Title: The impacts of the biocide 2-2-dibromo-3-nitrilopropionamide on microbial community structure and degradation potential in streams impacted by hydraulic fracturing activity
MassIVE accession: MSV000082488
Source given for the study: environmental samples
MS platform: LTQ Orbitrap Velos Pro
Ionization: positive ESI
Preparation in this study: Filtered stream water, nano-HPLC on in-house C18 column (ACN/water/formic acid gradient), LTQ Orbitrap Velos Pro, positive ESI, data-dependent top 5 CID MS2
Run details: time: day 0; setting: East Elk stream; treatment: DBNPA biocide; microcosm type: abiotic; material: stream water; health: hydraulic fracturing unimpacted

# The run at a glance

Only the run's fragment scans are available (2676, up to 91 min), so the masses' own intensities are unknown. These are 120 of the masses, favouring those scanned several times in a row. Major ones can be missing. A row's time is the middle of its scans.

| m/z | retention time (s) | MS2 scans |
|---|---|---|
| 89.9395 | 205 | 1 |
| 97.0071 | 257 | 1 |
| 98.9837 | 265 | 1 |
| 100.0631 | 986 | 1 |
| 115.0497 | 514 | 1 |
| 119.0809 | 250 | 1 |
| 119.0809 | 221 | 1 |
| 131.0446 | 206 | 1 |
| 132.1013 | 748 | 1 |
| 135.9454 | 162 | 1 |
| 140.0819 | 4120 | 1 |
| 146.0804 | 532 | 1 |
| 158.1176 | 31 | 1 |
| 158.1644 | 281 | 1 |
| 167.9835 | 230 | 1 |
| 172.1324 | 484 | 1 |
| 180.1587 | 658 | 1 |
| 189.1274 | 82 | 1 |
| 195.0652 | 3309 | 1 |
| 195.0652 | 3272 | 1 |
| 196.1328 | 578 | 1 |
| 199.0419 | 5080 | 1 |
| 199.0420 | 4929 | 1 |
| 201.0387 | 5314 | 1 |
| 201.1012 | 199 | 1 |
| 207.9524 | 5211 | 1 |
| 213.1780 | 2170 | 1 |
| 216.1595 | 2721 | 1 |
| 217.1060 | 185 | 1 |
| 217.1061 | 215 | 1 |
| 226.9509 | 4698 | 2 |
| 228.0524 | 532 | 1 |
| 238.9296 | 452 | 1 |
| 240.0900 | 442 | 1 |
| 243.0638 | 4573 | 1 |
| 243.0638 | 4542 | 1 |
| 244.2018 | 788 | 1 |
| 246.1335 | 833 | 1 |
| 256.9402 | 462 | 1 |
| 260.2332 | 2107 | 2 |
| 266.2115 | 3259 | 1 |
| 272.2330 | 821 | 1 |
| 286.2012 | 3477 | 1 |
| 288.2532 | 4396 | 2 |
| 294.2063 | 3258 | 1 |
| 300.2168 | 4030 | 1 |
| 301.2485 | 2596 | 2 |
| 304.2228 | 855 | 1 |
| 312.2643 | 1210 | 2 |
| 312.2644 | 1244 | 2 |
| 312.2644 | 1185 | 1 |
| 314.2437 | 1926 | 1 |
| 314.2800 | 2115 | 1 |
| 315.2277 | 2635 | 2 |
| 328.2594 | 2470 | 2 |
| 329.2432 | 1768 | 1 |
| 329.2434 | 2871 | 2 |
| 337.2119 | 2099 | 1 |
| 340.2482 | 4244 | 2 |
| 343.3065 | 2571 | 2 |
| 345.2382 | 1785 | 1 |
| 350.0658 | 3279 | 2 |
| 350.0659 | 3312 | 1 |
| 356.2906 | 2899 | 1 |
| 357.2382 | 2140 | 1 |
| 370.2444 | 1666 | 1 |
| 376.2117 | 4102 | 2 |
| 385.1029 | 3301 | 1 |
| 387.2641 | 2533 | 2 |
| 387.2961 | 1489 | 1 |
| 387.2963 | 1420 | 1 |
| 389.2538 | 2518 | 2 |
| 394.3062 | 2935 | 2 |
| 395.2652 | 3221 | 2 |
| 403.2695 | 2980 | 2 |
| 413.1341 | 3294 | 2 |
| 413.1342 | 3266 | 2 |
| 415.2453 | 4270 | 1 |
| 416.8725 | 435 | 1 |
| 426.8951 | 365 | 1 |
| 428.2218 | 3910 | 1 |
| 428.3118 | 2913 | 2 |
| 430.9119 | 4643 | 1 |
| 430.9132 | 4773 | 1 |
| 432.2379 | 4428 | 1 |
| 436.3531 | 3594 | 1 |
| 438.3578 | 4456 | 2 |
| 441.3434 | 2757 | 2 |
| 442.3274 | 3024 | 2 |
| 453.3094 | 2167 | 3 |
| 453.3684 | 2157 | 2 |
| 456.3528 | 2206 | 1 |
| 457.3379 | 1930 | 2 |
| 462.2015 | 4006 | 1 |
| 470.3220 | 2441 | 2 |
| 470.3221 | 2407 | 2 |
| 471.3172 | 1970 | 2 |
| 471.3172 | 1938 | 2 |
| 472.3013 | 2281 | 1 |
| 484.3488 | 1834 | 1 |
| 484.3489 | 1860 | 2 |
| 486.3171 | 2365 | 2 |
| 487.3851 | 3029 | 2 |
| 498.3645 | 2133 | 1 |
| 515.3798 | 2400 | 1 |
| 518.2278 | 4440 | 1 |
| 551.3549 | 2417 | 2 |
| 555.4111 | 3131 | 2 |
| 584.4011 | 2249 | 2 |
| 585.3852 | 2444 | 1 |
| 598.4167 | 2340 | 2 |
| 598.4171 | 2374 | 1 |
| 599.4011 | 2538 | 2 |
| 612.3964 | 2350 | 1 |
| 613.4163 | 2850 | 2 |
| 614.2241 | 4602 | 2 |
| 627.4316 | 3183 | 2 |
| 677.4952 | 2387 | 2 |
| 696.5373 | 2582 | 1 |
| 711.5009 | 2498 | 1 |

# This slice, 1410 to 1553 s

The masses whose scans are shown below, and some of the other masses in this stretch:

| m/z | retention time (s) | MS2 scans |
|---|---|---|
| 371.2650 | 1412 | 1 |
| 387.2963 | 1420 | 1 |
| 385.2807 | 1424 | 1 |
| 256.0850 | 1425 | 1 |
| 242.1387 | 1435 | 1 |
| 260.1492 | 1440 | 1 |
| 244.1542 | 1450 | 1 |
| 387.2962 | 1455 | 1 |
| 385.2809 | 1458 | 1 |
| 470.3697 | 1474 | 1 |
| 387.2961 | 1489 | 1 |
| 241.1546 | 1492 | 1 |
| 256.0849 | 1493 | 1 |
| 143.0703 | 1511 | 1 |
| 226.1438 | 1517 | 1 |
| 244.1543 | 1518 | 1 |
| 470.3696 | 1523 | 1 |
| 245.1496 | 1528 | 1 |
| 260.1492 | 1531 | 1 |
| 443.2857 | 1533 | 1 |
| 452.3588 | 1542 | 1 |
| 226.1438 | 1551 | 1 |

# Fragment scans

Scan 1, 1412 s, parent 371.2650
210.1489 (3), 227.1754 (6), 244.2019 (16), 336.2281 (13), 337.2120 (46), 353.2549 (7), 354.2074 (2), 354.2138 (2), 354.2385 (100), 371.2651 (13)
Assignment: Tentatively N'-[6-[(6-amino-6-oxohexanoyl)amino]hexyl]hexanediamide, NC(=O)CCCCC(=O)NCCCCCCNC(=O)CCCCC(N)=O or a related isomer (C18H34N4O4, [M+H]+).
Peak assignments: 227.1754 C12H23N2O2+ | 244.2019 C12H26N3O2+ | 336.2281 C18H30N3O3+ | 353.2549 C18H33N4O3+ | 354.2385 C18H32N3O4+ | 371.2651 C18H35N4O4+ precursor
Possible structures for C18H34N4O4 [M+H]+ (probability): 0.23 N'-[6-[(6-amino-6-oxohexanoyl)amino]hexyl]hexanediamide, NC(=O)CCCCC(=O)NCCCCCCNC(=O)CCCCC(N)=O | 0.77 not listed

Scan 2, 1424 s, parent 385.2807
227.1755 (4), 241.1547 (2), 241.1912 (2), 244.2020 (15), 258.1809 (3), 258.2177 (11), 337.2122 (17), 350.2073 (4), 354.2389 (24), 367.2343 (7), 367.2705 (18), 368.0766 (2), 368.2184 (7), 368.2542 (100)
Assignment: C19H37N4O4+; most likely C19H36N4O4 as [M+H]+. No structure assigned.
Peak assignments: 227.1755 C12H23N2O2+ | 244.2020 C12H26N3O2+ | 258.2177 C13H28N3O2+ | 354.2389 C18H32N3O4+ | 367.2705 C19H35N4O3+ | 368.2542 C19H34N3O4+

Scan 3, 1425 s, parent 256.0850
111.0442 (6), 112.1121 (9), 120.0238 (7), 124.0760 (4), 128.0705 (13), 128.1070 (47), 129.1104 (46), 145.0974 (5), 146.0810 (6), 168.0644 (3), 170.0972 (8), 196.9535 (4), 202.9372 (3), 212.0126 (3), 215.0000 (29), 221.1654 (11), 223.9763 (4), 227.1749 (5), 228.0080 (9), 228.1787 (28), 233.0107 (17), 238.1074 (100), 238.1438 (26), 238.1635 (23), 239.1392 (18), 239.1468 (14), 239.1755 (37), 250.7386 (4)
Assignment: Small ions: 146.0810 C6H12NO3+, 112.1121 C7H14N+.

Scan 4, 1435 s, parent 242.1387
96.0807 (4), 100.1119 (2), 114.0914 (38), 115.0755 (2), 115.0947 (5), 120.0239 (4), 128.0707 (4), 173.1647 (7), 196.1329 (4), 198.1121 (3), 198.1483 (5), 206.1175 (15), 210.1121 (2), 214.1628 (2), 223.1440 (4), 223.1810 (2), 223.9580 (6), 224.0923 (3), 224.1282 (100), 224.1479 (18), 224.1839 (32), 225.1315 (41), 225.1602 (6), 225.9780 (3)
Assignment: C12H20NO4+; most likely C12H19NO4 as [M+H]+. No structure assigned.
Peak assignments: 96.0807 C6H10N+ | 114.0914 C6H12NO+ | 198.1483 C11H20NO2+ | 206.1175 C12H16NO2+ | 224.1282 C12H18NO3+

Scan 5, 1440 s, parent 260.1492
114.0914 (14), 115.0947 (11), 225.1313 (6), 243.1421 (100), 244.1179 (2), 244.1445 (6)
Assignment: Best ion formula, uncertain: C12H22NO5+. This ion alone may not settle the call. Much of the strong signal is not assigned to this ion.

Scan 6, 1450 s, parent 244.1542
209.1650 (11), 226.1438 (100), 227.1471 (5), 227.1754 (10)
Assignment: Best ion formula, uncertain: C12H22NO4+.
Peak assignments: 226.1438 C12H20NO3+

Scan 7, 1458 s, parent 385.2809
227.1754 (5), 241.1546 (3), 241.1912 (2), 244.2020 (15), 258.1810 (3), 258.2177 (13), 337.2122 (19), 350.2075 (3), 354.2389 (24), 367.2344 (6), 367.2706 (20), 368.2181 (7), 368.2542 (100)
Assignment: C19H37N4O4+; most likely C19H36N4O4 as [M+H]+. No structure assigned. Likely class: Carboxylic acids and derivatives.
Peak assignments: 227.1754 C12H23N2O2+ | 244.2020 C12H26N3O2+ | 258.2177 C13H28N3O2+ | 354.2389 C18H32N3O4+ | 367.2706 C19H35N4O3+ | 368.2542 C19H34N3O4+

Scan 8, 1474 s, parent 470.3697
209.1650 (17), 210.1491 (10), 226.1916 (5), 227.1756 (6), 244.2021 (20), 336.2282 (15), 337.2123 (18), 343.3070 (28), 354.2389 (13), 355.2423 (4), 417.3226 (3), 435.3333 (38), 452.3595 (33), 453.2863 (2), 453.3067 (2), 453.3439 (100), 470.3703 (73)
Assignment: C24H48N5O4+; most likely C24H47N5O4 as [M+H]+. No structure assigned.
Peak assignments: 209.1650 C12H21N2O+ | 210.1491 C12H20NO2+ | 226.1916 C12H24N3O+ | 227.1756 C12H23N2O2+ | 244.2021 C12H26N3O2+ | 336.2282 C20H32O4+• | 343.3070 C18H39N4O2+ | 354.2389 C18H32N3O4+ | 435.3333 C24H43N4O3+ | 452.3595 C24H46N5O3+ | 453.3439 C24H45N4O4+ | 470.3703 C24H48N5O4+ precursor

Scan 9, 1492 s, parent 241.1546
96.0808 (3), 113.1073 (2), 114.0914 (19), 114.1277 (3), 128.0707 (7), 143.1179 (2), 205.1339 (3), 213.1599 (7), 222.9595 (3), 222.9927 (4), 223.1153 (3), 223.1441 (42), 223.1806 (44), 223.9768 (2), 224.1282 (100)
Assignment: C12H21N2O3+; most likely C12H20N2O3 as [M+H]+. No structure assigned.
Peak assignments: 114.0914 C6H12NO+ | 128.0707 C6H10NO2+ | 213.1599 C11H21N2O2+ | 223.1441 C12H19N2O2+ | 224.1282 C12H18NO3+

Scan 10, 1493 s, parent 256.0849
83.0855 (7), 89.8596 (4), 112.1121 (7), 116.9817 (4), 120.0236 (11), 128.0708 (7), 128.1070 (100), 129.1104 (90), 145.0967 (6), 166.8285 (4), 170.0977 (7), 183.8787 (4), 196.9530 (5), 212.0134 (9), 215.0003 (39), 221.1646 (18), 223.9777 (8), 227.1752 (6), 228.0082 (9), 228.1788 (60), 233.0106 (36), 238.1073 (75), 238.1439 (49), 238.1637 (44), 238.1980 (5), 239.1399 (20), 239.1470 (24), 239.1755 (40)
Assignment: Small ions: 112.1121 C7H14N+, 83.0855 C6H11+.

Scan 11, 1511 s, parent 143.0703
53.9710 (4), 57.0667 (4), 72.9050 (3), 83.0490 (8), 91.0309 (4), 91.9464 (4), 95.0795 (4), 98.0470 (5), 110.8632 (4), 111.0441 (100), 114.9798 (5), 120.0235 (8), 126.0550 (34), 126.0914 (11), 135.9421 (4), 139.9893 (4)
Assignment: C7H11O3+; most likely C7H10O3 as [M+H]+. No structure assigned.
Peak assignments: 83.0490 C5H7O+ | 111.0441 C6H7O2+
Possible structures for C7H10O3 [M+H]+ (probability): 0.44 mesifurane, COC1=C(C)OC(C)C1=O | 0.56 not listed

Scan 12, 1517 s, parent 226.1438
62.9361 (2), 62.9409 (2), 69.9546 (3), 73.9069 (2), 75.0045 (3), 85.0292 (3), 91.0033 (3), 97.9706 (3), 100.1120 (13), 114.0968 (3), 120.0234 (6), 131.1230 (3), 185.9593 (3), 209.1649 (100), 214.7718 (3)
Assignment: Composition C12H20NO3+; not identified further. This ion alone may not settle the call. Much of the strong signal is not assigned to this ion.

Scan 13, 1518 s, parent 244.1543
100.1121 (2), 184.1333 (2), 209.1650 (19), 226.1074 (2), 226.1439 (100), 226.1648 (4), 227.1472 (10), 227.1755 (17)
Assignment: Best ion formula, uncertain: C12H22NO4+.
Peak assignments: 226.1439 C12H20NO3+

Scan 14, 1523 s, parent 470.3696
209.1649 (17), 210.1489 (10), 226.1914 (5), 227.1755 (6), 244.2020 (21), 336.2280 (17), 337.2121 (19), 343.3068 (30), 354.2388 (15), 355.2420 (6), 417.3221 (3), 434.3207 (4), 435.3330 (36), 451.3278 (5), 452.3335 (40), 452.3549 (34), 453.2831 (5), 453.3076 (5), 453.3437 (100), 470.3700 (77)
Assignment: C24H48N5O4+; most likely C24H47N5O4 as [M+H]+. No structure assigned.
Peak assignments: 209.1649 C12H21N2O+ | 210.1489 C12H20NO2+ | 226.1914 C12H24N3O+ | 227.1755 C12H23N2O2+ | 244.2020 C12H26N3O2+ | 336.2280 C20H32O4+• | 343.3068 C18H39N4O2+ | 354.2388 C18H32N3O4+ | 435.3330 C24H43N4O3+ | 452.3335 C24H44N4O4+• | 453.3437 C24H45N4O4+ | 470.3700 C24H48N5O4+ precursor

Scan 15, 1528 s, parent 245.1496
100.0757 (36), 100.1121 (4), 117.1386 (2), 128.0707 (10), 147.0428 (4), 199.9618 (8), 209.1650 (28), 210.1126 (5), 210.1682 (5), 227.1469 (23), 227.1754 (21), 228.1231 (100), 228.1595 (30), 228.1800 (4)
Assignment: Best ion formula, uncertain: C11H21N2O4+.
Peak assignments: 100.0757 C5H10NO+ | 128.0707 C6H10NO2+ | 210.1126 C11H16NO3+ | 228.1231 C11H18NO4+

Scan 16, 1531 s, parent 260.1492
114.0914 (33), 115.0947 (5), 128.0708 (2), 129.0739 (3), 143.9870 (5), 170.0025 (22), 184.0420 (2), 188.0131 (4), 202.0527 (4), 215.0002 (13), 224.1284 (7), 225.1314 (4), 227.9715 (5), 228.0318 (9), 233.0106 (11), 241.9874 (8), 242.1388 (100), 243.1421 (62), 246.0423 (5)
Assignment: Precursor loses H2O to 242.1388, C6H10O4 to 114.0914.

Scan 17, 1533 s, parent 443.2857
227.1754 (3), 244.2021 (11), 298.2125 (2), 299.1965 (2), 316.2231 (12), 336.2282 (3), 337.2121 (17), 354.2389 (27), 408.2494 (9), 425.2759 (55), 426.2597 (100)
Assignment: C21H39N4O6+; most likely C21H38N4O6 as [M+H]+. No structure assigned. Likely class: Carboxylic acids and derivatives.
Peak assignments: 244.2021 C12H26N3O2+ | 316.2231 C15H30N3O4+ | 337.2121 C18H29N2O4+ | 354.2389 C18H32N3O4+ | 408.2494 C21H34N3O5+ | 425.2759 C21H37N4O5+ | 426.2597 C21H36N3O6+

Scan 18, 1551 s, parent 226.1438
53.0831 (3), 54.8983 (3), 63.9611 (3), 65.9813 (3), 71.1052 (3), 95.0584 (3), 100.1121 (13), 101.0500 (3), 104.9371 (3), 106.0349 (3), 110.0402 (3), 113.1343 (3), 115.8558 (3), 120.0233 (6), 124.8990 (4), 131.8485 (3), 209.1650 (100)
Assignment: Best ion formula, uncertain: C12H20NO3+. This ion alone may not settle the call. Much of the strong signal is not assigned to this ion.

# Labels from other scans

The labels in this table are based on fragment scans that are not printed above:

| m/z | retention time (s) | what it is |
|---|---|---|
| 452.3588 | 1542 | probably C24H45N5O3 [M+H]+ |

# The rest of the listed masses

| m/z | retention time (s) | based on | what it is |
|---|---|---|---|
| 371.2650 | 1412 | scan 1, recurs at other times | tentatively N'-[6-[(6-amino-6-oxohexanoyl)amino]hexyl]hexanediamide or an isomer, C18H34N4O4 [M+H]+, usually a lab contaminant (perhaps background, or a peak's tail) |
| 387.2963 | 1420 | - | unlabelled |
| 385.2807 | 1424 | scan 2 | probably C19H36N4O4 [M+H]+ |
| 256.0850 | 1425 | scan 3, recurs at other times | unlabelled (perhaps background, or a peak's tail) |
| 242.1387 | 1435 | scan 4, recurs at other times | probably C12H19NO4 [M+H]+ (perhaps background, or a peak's tail) |
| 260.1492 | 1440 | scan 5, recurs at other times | tentatively C12H22NO5+ (the spectrum may be mixed) (perhaps background, or a peak's tail) |
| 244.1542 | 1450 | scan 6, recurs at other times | tentatively C12H22NO4+ (perhaps background, or a peak's tail) |
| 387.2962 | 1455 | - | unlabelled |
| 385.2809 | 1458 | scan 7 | probably C19H36N4O4 [M+H]+ |
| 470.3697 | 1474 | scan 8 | probably C24H47N5O4 [M+H]+ |
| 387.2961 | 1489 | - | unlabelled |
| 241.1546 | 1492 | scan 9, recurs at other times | probably C12H20N2O3 [M+H]+ (perhaps background, or a peak's tail) |
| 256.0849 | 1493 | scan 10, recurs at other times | unlabelled (perhaps background, or a peak's tail) |
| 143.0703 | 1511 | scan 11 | probably C7H10O3 [M+H]+ |
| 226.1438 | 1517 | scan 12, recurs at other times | probably C12H20NO3+ (the spectrum may be mixed) (perhaps background, or a peak's tail) |
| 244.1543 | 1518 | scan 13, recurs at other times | tentatively C12H22NO4+ (perhaps background, or a peak's tail) |
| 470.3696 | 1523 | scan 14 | probably C24H47N5O4 [M+H]+ |
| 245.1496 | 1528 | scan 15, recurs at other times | tentatively C11H21N2O4+ (perhaps background, or a peak's tail) |
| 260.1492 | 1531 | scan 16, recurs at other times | unlabelled (perhaps background, or a peak's tail) |
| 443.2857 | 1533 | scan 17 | probably C21H38N4O6 [M+H]+ |
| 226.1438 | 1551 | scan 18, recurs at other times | tentatively C12H20NO3+ (the spectrum may be mixed) (perhaps background, or a peak's tail) |